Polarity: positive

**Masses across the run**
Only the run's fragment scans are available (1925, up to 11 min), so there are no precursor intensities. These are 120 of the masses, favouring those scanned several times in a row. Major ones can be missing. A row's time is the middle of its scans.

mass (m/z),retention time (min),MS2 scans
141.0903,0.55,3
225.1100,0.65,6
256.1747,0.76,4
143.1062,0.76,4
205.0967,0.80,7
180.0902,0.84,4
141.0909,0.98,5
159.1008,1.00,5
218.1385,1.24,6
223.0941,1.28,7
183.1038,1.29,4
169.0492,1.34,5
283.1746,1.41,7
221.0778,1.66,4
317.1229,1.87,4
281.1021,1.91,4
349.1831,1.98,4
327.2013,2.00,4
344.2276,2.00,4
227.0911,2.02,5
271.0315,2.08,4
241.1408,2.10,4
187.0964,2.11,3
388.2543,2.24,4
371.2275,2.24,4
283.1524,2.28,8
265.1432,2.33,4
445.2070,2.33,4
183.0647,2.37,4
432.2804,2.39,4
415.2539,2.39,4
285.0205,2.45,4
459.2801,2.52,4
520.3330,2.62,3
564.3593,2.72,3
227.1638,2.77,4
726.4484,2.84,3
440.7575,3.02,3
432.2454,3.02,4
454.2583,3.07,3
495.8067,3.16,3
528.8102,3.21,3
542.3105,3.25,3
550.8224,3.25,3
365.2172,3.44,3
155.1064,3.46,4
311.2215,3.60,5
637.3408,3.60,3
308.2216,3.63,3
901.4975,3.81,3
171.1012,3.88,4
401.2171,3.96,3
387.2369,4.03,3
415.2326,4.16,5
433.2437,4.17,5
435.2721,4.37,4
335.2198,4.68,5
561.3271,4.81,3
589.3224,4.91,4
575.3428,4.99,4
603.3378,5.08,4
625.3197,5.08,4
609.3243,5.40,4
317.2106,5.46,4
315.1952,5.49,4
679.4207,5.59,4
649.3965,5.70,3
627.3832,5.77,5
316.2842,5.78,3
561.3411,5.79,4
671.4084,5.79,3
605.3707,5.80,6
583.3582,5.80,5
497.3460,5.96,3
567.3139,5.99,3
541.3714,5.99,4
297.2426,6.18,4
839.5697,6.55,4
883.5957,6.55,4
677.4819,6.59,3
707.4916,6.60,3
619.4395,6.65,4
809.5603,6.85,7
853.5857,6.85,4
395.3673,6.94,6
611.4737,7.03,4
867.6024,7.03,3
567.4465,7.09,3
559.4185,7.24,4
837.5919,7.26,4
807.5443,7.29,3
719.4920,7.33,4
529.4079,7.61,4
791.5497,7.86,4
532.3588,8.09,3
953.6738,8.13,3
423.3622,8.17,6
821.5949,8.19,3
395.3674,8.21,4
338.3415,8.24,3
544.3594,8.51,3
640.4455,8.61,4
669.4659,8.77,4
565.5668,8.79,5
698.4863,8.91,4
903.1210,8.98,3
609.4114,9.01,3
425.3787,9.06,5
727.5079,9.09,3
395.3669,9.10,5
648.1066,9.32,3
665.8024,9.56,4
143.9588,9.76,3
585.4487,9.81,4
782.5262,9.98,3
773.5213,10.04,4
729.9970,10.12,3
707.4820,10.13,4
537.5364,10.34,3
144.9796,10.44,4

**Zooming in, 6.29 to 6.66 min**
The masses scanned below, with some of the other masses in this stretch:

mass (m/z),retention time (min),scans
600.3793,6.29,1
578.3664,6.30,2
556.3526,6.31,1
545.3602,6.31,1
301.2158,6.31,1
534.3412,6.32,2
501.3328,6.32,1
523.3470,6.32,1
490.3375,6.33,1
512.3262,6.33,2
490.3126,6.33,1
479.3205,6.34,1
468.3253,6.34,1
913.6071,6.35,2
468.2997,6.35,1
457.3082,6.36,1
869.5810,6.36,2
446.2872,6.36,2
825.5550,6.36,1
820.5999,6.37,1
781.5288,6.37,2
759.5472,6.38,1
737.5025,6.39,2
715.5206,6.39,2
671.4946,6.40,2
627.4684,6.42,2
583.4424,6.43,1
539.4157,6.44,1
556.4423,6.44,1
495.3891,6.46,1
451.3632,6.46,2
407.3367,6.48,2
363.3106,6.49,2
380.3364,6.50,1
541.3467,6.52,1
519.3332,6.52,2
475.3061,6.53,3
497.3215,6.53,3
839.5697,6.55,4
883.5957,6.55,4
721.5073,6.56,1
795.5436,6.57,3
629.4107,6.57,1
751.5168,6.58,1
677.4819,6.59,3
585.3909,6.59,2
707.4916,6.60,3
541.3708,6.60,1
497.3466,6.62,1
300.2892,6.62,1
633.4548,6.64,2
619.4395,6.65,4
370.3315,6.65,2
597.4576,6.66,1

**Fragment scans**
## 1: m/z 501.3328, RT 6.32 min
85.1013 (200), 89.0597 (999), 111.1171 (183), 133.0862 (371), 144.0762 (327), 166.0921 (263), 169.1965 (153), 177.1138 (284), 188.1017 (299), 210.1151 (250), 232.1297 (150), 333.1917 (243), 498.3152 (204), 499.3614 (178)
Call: By mass alone: 144.0762 C5H10N3O2+, 133.0862 C6H13O3+, 111.1171 C8H15+, 89.0597 C4H9O2+, 85.1013 C6H13+. Commonly read as 133.0862 (polyethylene glycol unit), 89.0597 (polyethylene glycol unit), though other structures fit. Formula: undetermined. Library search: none.

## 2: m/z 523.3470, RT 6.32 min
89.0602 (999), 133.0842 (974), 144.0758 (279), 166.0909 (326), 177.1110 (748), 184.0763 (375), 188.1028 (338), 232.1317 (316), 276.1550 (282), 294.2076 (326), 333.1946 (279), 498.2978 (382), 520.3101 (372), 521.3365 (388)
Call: By mass alone: 144.0758 C5H10N3O2+, 89.0602 C4H9O2+. Commonly read as 89.0602 (polyethylene glycol unit), though other structures fit. Formula: undetermined. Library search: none.

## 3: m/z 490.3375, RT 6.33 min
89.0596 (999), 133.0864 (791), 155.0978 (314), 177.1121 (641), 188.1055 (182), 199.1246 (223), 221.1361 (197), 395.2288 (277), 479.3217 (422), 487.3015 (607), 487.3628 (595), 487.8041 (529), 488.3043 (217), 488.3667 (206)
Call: By mass alone: 89.0596 C4H9O2+. Commonly read as 89.0596 (polyethylene glycol unit), though other structures fit. Formula: undetermined. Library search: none.

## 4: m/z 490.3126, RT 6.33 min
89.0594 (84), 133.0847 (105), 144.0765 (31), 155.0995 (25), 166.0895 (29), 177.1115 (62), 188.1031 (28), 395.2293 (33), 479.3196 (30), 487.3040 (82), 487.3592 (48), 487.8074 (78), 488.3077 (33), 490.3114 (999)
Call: By mass alone: 144.0765 C5H10N3O2+, 89.0594 C4H9O2+. Commonly read as 89.0594 (polyethylene glycol unit), though other structures fit. Formula: undetermined. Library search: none.

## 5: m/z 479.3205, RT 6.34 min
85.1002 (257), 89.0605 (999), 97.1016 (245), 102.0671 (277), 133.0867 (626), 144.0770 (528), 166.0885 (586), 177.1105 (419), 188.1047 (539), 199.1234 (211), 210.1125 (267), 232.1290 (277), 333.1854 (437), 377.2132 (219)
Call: By mass alone: 97.1016 C7H13+, 85.1002 C6H13+. Formula: undetermined. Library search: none.

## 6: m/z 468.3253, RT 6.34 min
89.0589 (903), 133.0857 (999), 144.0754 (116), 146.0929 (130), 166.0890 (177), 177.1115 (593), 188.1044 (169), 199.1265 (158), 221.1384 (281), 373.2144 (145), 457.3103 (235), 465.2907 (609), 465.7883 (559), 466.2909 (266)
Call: By mass alone: 133.0857 C6H13O3+, 89.0589 C4H9O2+. Commonly read as 133.0857 (polyethylene glycol unit), 89.0589 (polyethylene glycol unit), though other structures fit. Formula: undetermined. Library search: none.

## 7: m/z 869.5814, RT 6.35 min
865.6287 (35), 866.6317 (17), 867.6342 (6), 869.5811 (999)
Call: Ion formula probably C42H86NaO16+. Another ion of the same compound would help confirm this.

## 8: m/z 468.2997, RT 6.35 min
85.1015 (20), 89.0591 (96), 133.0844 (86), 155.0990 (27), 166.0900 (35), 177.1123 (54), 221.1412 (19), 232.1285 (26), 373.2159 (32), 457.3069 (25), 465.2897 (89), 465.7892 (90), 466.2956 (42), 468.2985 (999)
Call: By mass alone: 89.0591 C4H9O2+, 85.1015 C6H13+. Commonly read as 89.0591 (polyethylene glycol unit), though other structures fit. Formula: undetermined. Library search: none.

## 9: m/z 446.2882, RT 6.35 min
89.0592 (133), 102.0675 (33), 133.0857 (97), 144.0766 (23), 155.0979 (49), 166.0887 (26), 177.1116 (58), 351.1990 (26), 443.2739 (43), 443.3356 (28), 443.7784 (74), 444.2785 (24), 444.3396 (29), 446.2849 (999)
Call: By mass alone: 133.0857 C6H13O3+, 89.0592 C4H9O2+. Commonly read as 133.0857 (polyethylene glycol unit), 89.0592 (polyethylene glycol unit), though other structures fit. Formula: undetermined. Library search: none.

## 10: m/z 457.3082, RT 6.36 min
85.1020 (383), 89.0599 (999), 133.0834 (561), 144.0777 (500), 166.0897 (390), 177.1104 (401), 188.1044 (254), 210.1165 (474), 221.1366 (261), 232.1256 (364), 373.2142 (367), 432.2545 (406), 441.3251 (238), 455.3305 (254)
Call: By mass alone: 89.0599 C4H9O2+. Commonly read as 89.0599 (polyethylene glycol unit), though other structures fit. Formula: undetermined. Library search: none.

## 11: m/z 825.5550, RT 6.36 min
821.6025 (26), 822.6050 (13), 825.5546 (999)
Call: Ion formula probably C40H82NaO15+. Another ion of the same compound would help confirm this.

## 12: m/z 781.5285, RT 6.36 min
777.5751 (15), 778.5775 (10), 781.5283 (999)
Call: Ion formula probably C38H78NaO14+. Another ion of the same compound would help confirm this.

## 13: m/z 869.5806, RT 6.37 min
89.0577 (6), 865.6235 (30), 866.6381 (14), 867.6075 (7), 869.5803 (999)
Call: Ion formula probably C42H86NaO16+. Another ion of the same compound would help confirm this.

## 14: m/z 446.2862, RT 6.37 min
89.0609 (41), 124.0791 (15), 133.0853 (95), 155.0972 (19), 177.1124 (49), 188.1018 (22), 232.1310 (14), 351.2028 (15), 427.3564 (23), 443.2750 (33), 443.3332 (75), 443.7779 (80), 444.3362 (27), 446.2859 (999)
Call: Formula: undetermined. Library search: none.

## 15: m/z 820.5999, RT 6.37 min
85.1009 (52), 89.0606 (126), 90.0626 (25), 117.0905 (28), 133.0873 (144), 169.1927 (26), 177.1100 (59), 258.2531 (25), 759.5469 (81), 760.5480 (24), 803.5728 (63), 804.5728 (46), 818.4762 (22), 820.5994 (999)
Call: Ion formula probably C40H86NO15+. This scan alone may not settle the call.

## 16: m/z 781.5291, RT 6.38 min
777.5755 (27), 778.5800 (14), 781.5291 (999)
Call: Ion formula probably C38H78NaO14+. Another ion of the same compound would help confirm this.

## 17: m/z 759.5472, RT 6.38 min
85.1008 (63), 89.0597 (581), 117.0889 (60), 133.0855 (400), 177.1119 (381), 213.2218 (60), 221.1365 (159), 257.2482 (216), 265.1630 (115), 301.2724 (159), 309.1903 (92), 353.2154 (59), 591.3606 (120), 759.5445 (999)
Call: Tentatively CCCCCCCCCCCCOCCOCCOCCOCCOCCOCCOCCOCCOCCOCCOCCOCCOCCO or a related isomer (C38H78O14, [M+H]+). (p = 0.50). Class: Organooxygen compounds.
Fragment ions: 85.1008: C6H13+ | 89.0597: C4H9O2+ | 133.0855: C6H13O3+ | 177.1119: C8H17O4+ | 265.1630: C12H25O6+ | 301.2724: C18H37O3+ | 309.1903: C14H29O7+ | 353.2154: C16H33O8+ | 759.5445: C38H79O14+ precursor
Ranked candidates for C38H78O14 [M+H]+: CCCCCCCCCCCCOCCOCCOCCOCCOCCOCCOCCOCCOCCOCCOCCOCCOCCO, p=0.38 | something else, p=0.62

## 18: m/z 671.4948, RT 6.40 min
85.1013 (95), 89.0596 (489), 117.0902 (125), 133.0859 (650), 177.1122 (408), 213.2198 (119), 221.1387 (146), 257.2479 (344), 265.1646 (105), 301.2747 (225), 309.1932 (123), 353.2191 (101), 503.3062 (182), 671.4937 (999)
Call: C34H71O12+; most likely C34H70O12 as [M+H]+. No structure assigned. (p = 0.96).
Fragment ions: 85.1013: C6H13+ | 89.0596: C4H9O2+ | 117.0902: C6H13O2+ | 133.0859: C6H13O3+ | 177.1122: C8H17O4+ | 213.2198: C14H29O+ | 221.1387: C10H21O5+ | 257.2479: C16H33O2+ | 265.1646: C12H25O6+ | 503.3062: C22H47O12+ | 671.4937: C34H71O12+ precursor
Ranked candidates for C34H70O12 [M+H]+: CCCCCCCCCCCCOCCOCCOCCOCCOCCOCCOCCOCCOCCOCCOCCO, p=0.45 | something else, p=0.55

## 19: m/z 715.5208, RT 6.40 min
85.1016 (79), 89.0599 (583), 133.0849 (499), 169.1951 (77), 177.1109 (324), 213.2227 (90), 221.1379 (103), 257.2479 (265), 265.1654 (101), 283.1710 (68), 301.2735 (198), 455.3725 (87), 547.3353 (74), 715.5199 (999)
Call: C36H75O13+; most likely C36H74O13 as [M+H]+. No structure assigned. (p = 0.95). Class: Organooxygen compounds.
Fragment ions: 85.1016: C6H13+ | 89.0599: C4H9O2+ | 133.0849: C6H13O3+ | 169.1951: C12H25+ | 177.1109: C8H17O4+ | 221.1379: C10H21O5+ | 257.2479: C16H33O2+ | 301.2735: C18H37O3+ | 715.5199: C36H75O13+ precursor

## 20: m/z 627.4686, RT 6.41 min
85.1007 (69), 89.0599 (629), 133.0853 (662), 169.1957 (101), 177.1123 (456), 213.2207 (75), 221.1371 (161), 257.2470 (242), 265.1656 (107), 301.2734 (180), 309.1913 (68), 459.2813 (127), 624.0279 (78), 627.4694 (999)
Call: C32H67O11+; most likely C32H66O11 as [M+H]+. No structure assigned. (p = 0.98). Class: Organooxygen compounds.
Fragment ions: 85.1007: C6H13+ | 89.0599: C4H9O2+ | 133.0853: C6H13O3+ | 177.1123: C8H17O4+ | 213.2207: C14H29O+ | 221.1371: C10H21O5+ | 257.2470: C16H33O2+ | 301.2734: C18H37O3+ | 309.1913: C14H29O7+ | 627.4694: C32H67O11+ precursor
Ranked candidates for C32H66O11 [M+H]+: CCCCCCCCCCCCOCCOCCOCCOCCOCCOCCOCCOCCOCCOCCO, p=0.46 | something else, p=0.54

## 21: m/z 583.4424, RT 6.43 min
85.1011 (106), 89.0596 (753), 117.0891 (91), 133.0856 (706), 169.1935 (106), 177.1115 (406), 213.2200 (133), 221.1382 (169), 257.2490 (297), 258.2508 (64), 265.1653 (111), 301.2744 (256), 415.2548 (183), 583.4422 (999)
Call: Tentatively Polidocanol, CCCCCCCCCCCCOCCOCCOCCOCCOCCOCCOCCOCCOCCO or a related isomer (C30H62O10, [M+H]+). (p = 0.58). Class: Organooxygen compounds.
Fragment ions: 85.1011: C6H13+ | 89.0596: C4H9O2+ | 133.0856: C6H13O3+ | 177.1115: C8H17O4+ | 213.2200: C14H29O+ | 221.1382: C10H21O5+ | 583.4422: C30H63O10+ precursor

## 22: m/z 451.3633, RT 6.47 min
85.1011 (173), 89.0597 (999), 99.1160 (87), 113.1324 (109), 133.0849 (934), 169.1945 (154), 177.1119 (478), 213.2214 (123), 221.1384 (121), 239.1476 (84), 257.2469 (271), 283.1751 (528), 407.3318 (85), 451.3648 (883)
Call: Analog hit: Laureth-5 | CCCCCCCCCCCCOCCOCCOCCOCCOCCO | [M+H]+ | delta +44.0262 | +C2H4O. Likely C24H50O7, observed as [M+H]+. The scaffold is a hypothesis.
Fragment ions: 85.1011: C6H13+ | 99.1160: C7H15+ | 113.1324: C8H17+ | 169.1945: C12H25+ | 213.2214: C14H29O+ | 239.1476: C10H23O6+ | 283.1751: C12H27O7+ | 451.3648: C24H51O7+ precursor

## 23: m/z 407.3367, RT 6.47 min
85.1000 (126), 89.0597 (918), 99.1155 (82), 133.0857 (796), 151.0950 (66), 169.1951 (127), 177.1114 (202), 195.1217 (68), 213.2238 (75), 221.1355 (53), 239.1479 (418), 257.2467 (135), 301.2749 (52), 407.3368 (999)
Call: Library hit: Laureth-5; C22H46O6; [M+H]+; CCCCCCCCCCCCOCCOCCOCCOCCOCCO. Chain, branch and double-bond positions are not determined.
Fragment ions: 85.1000: C6H13+ | 169.1951: C12H25+ | 195.1217: C8H19O5+ | 239.1479: C10H23O6+ | 407.3368: C22H47O6+ precursor

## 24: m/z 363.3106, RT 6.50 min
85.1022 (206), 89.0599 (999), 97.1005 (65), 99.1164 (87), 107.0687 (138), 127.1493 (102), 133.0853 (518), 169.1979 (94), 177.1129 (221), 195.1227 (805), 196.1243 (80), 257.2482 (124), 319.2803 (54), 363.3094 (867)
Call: Tentatively 3,6,9,12-Tetraoxatetracosan-1-ol, CCCCCCCCCCCCOCCOCCOCCOCCO or a related isomer (C20H42O5, [M+H]+). (p = 0.57). Class: Organooxygen compounds.
Fragment ions: 97.1005: C7H13+ | 99.1164: C7H15+ | 195.1227: C8H19O5+ | 363.3094: C20H43O5+ precursor
Ranked candidates for C20H42O5 [M+H]+: 3,6,9,12-Tetraoxatetracosan-1-ol, CCCCCCCCCCCCOCCOCCOCCOCCO, p=0.41 | something else, p=0.59

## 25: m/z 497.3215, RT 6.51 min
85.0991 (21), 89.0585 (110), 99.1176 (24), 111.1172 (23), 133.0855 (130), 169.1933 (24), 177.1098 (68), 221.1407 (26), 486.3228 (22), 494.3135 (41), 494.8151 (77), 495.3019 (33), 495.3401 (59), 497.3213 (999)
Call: By mass alone: 133.0855 C6H13O3+, 111.1172 C8H15+. Commonly read as 133.0855 (polyethylene glycol unit), though other structures fit. Formula: undetermined. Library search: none.

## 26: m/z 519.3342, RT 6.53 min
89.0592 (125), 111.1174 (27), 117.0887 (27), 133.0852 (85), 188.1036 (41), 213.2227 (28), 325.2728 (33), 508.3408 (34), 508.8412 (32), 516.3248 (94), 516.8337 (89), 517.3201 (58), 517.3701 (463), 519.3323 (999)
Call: By mass alone: 89.0592 C4H9O2+. Commonly read as 89.0592 (polyethylene glycol unit), though other structures fit. Formula: undetermined. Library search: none.

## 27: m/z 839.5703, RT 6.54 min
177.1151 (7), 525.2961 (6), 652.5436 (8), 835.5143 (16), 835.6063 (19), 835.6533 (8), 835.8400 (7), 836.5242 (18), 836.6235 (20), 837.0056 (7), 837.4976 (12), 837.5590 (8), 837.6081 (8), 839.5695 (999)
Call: Ion formula probably C41H84NaO15+. Another ion of the same compound would help confirm this.

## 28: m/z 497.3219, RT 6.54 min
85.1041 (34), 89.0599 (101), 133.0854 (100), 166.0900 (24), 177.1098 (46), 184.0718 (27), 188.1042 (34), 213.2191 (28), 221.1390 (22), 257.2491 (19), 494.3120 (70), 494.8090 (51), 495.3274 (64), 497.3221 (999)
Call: By mass alone: 133.0854 C6H13O3+, 89.0599 C4H9O2+. Commonly read as 133.0854 (polyethylene glycol unit), 89.0599 (polyethylene glycol unit), though other structures fit. Formula: undetermined. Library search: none.

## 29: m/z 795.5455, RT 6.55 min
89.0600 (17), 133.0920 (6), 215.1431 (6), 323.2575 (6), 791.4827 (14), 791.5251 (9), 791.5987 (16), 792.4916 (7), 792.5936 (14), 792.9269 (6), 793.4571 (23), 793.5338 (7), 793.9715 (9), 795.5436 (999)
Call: Ion formula probably C39H80NaO14+. Another ion of the same compound would help confirm this.

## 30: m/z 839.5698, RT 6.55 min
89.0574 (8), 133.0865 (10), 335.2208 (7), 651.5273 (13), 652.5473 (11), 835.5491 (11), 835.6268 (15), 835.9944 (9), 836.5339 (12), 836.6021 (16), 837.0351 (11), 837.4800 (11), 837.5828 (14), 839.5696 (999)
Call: Ion formula probably C41H84NaO15+. Another ion of the same compound would help confirm this.

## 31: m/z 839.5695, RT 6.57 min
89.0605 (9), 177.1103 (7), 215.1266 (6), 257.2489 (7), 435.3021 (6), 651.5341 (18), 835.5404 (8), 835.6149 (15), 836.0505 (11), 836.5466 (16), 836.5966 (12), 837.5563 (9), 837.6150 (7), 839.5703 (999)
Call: Ion formula probably C41H84NaO15+. Another ion of the same compound would help confirm this.

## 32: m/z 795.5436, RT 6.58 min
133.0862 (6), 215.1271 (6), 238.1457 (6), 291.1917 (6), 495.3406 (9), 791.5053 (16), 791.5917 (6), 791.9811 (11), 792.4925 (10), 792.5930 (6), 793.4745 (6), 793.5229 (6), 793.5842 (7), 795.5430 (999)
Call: Ion formula probably C39H80NaO14+. Another ion of the same compound would help confirm this.

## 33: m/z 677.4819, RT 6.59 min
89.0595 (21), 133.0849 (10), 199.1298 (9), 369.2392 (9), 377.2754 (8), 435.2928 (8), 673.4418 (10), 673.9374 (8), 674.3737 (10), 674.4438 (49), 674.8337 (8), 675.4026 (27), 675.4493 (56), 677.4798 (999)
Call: Ion formula probably C34H70NaO11+. Another ion of the same compound would help confirm this.

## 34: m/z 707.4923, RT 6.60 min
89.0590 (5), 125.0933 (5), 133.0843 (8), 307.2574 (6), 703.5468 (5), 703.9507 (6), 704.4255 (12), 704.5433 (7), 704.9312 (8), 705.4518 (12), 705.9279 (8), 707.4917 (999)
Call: Ion formula probably C35H72NaO12+. Another ion of the same compound would help confirm this.

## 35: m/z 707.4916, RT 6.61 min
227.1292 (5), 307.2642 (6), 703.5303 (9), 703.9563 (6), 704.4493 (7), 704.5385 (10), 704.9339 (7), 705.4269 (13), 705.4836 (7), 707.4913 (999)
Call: Ion formula probably C35H72NaO12+. Another ion of the same compound would help confirm this.

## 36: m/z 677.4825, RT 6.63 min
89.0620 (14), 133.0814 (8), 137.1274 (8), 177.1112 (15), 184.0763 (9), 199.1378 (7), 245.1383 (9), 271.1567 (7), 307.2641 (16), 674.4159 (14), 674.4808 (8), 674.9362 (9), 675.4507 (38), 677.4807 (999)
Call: Composition C34H70NaO11+; not identified further. Another ion of the same compound would help confirm this.

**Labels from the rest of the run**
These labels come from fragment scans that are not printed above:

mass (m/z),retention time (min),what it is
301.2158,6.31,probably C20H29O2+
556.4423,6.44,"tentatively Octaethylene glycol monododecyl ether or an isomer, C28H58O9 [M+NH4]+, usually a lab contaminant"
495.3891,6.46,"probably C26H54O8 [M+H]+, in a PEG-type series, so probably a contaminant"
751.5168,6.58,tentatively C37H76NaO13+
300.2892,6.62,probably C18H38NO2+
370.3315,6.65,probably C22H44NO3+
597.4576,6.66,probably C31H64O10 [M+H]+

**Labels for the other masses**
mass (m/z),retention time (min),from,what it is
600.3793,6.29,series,"probably a PEG-type polymer or detergent, in a series with steps of C2H4O"
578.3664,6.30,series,"probably a PEG-type polymer or detergent, in a series with steps of C2H4O"
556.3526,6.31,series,"probably a PEG-type polymer or detergent, in a series with steps of C2H4O"
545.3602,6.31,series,"probably a PEG-type polymer or detergent, in a series with steps of C2H4O"
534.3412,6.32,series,"probably a PEG-type polymer or detergent, in a series with steps of C2H4O"
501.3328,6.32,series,"probably a PEG-type polymer or detergent, in a series with steps of C2H4O"
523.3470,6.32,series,"probably a PEG-type polymer or detergent, in a series with steps of C2H4O"
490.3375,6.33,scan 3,not assigned
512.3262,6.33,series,"probably a PEG-type polymer or detergent, in a series with steps of C2H4O"
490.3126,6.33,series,"probably a PEG-type polymer or detergent, in a series with steps of C2H4O"
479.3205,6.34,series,"probably a PEG-type polymer or detergent, in a series with steps of C2H4O"
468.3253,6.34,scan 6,not assigned
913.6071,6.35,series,"probably a PEG-type polymer or detergent, in a series with steps of C2H4O"
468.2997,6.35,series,"probably a PEG-type polymer or detergent, in a series with steps of C2H4O"
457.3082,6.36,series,"probably a PEG-type polymer or detergent, in a series with steps of C2H4O"
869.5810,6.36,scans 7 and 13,"tentatively C42H86NaO16+, in a PEG-type series, so probably a contaminant"
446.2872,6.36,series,"probably a PEG-type polymer or detergent, in a series with steps of C2H4O"
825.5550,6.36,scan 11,"tentatively C40H82NaO15+, in a PEG-type series, so probably a contaminant"
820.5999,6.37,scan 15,tentatively C40H86NO15+
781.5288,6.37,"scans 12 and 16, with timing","probably [M+Na]+ of the molecule that gives 759.5472 (C38H78O14), usually a lab contaminant"
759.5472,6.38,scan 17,"tentatively CCCCCCCCCCCCOCCOCCOCCOCCOCCOCCOCCOCCOCCOCCOCCOCCOCCO or an isomer, C38H78O14 [M+H]+, usually a lab contaminant"
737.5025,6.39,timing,"probably [M+Na]+ of the molecule that gives 715.5206 (C36H74O13), in a PEG-type series, so probably a contaminant"
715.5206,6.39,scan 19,"probably C36H74O13 [M+H]+, in a PEG-type series, so probably a contaminant"
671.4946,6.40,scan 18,"probably C34H70O12 [M+H]+, in a PEG-type series, so probably a contaminant"
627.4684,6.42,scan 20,"probably C32H66O11 [M+H]+, in a PEG-type series, so probably a contaminant"
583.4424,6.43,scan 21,"tentatively Polidocanol or an isomer, C30H62O10 [M+H]+, usually a lab contaminant"
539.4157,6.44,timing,"probably [M+H]+ of the molecule that gives 556.4423 (tentatively Octaethylene glycol monododecyl ether or an isomer), usually a lab contaminant"
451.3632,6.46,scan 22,"probably C24H50O7 [M+H]+, in a PEG-type series, so probably a contaminant"
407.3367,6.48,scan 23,"putatively Laureth-5 or an isomer, C22H46O6 [M+H]+, usually a lab contaminant"
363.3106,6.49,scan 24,"tentatively 3,6,9,12-Tetraoxatetracosan-1-ol or an isomer, C20H42O5 [M+H]+, usually a lab contaminant"
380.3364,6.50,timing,"probably [M+NH4]+ of the molecule that gives 363.3106 (tentatively 3,6,9,12-Tetraoxatetracosan-1-ol or an isomer), usually a lab contaminant"
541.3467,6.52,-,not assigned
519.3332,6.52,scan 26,not assigned
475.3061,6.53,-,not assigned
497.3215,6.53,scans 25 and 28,not assigned
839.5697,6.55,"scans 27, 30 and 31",tentatively C41H84NaO15+
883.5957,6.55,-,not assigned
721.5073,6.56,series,"probably a PEG-type polymer or detergent, in a series with steps of C2H4O"
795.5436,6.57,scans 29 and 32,tentatively C39H80NaO14+
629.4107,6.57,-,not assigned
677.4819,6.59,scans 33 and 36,"tentatively C34H70NaO11+, in a PEG-type series, so probably a contaminant"
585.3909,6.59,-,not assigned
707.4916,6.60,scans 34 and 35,tentatively C35H72NaO12+
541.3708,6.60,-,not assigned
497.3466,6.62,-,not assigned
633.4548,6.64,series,"probably a PEG-type polymer or detergent, in a series with steps of C2H4O"
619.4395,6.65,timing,probably [M+Na]+ of the molecule that gives 597.4576 (C31H64O10)

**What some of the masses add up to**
- At 6.38 min, 2 masses probably come from one molecule, tentatively CCCCCCCCCCCCOCCOCCOCCOCCOCCOCCOCCOCCOCCOCCOCCOCCOCCO or an isomer (C38H78O14), usually a lab contaminant: 759.5472 [M+H]+ and 781.5288 [M+Na]+.
- At 6.39 min, 2 masses probably come from one molecule, C36H74O13, in a PEG-type series, so probably a contaminant: 715.5206 [M+H]+ and 737.5025 [M+Na]+.
- At 6.44 min, 2 masses probably come from one molecule, tentatively Octaethylene glycol monododecyl ether or an isomer (C28H58O9), usually a lab contaminant: 556.4423 [M+NH4]+ and 539.4157 [M+H]+.
- At 6.49 min, 2 masses probably come from one molecule, tentatively 3,6,9,12-Tetraoxatetracosan-1-ol or an isomer (C20H42O5), usually a lab contaminant: 363.3106 [M+H]+ and 380.3364 [M+NH4]+.
- At 6.66 min, 2 masses probably come from one molecule, C31H64O10: 597.4576 [M+H]+ and 619.4395 [M+Na]+.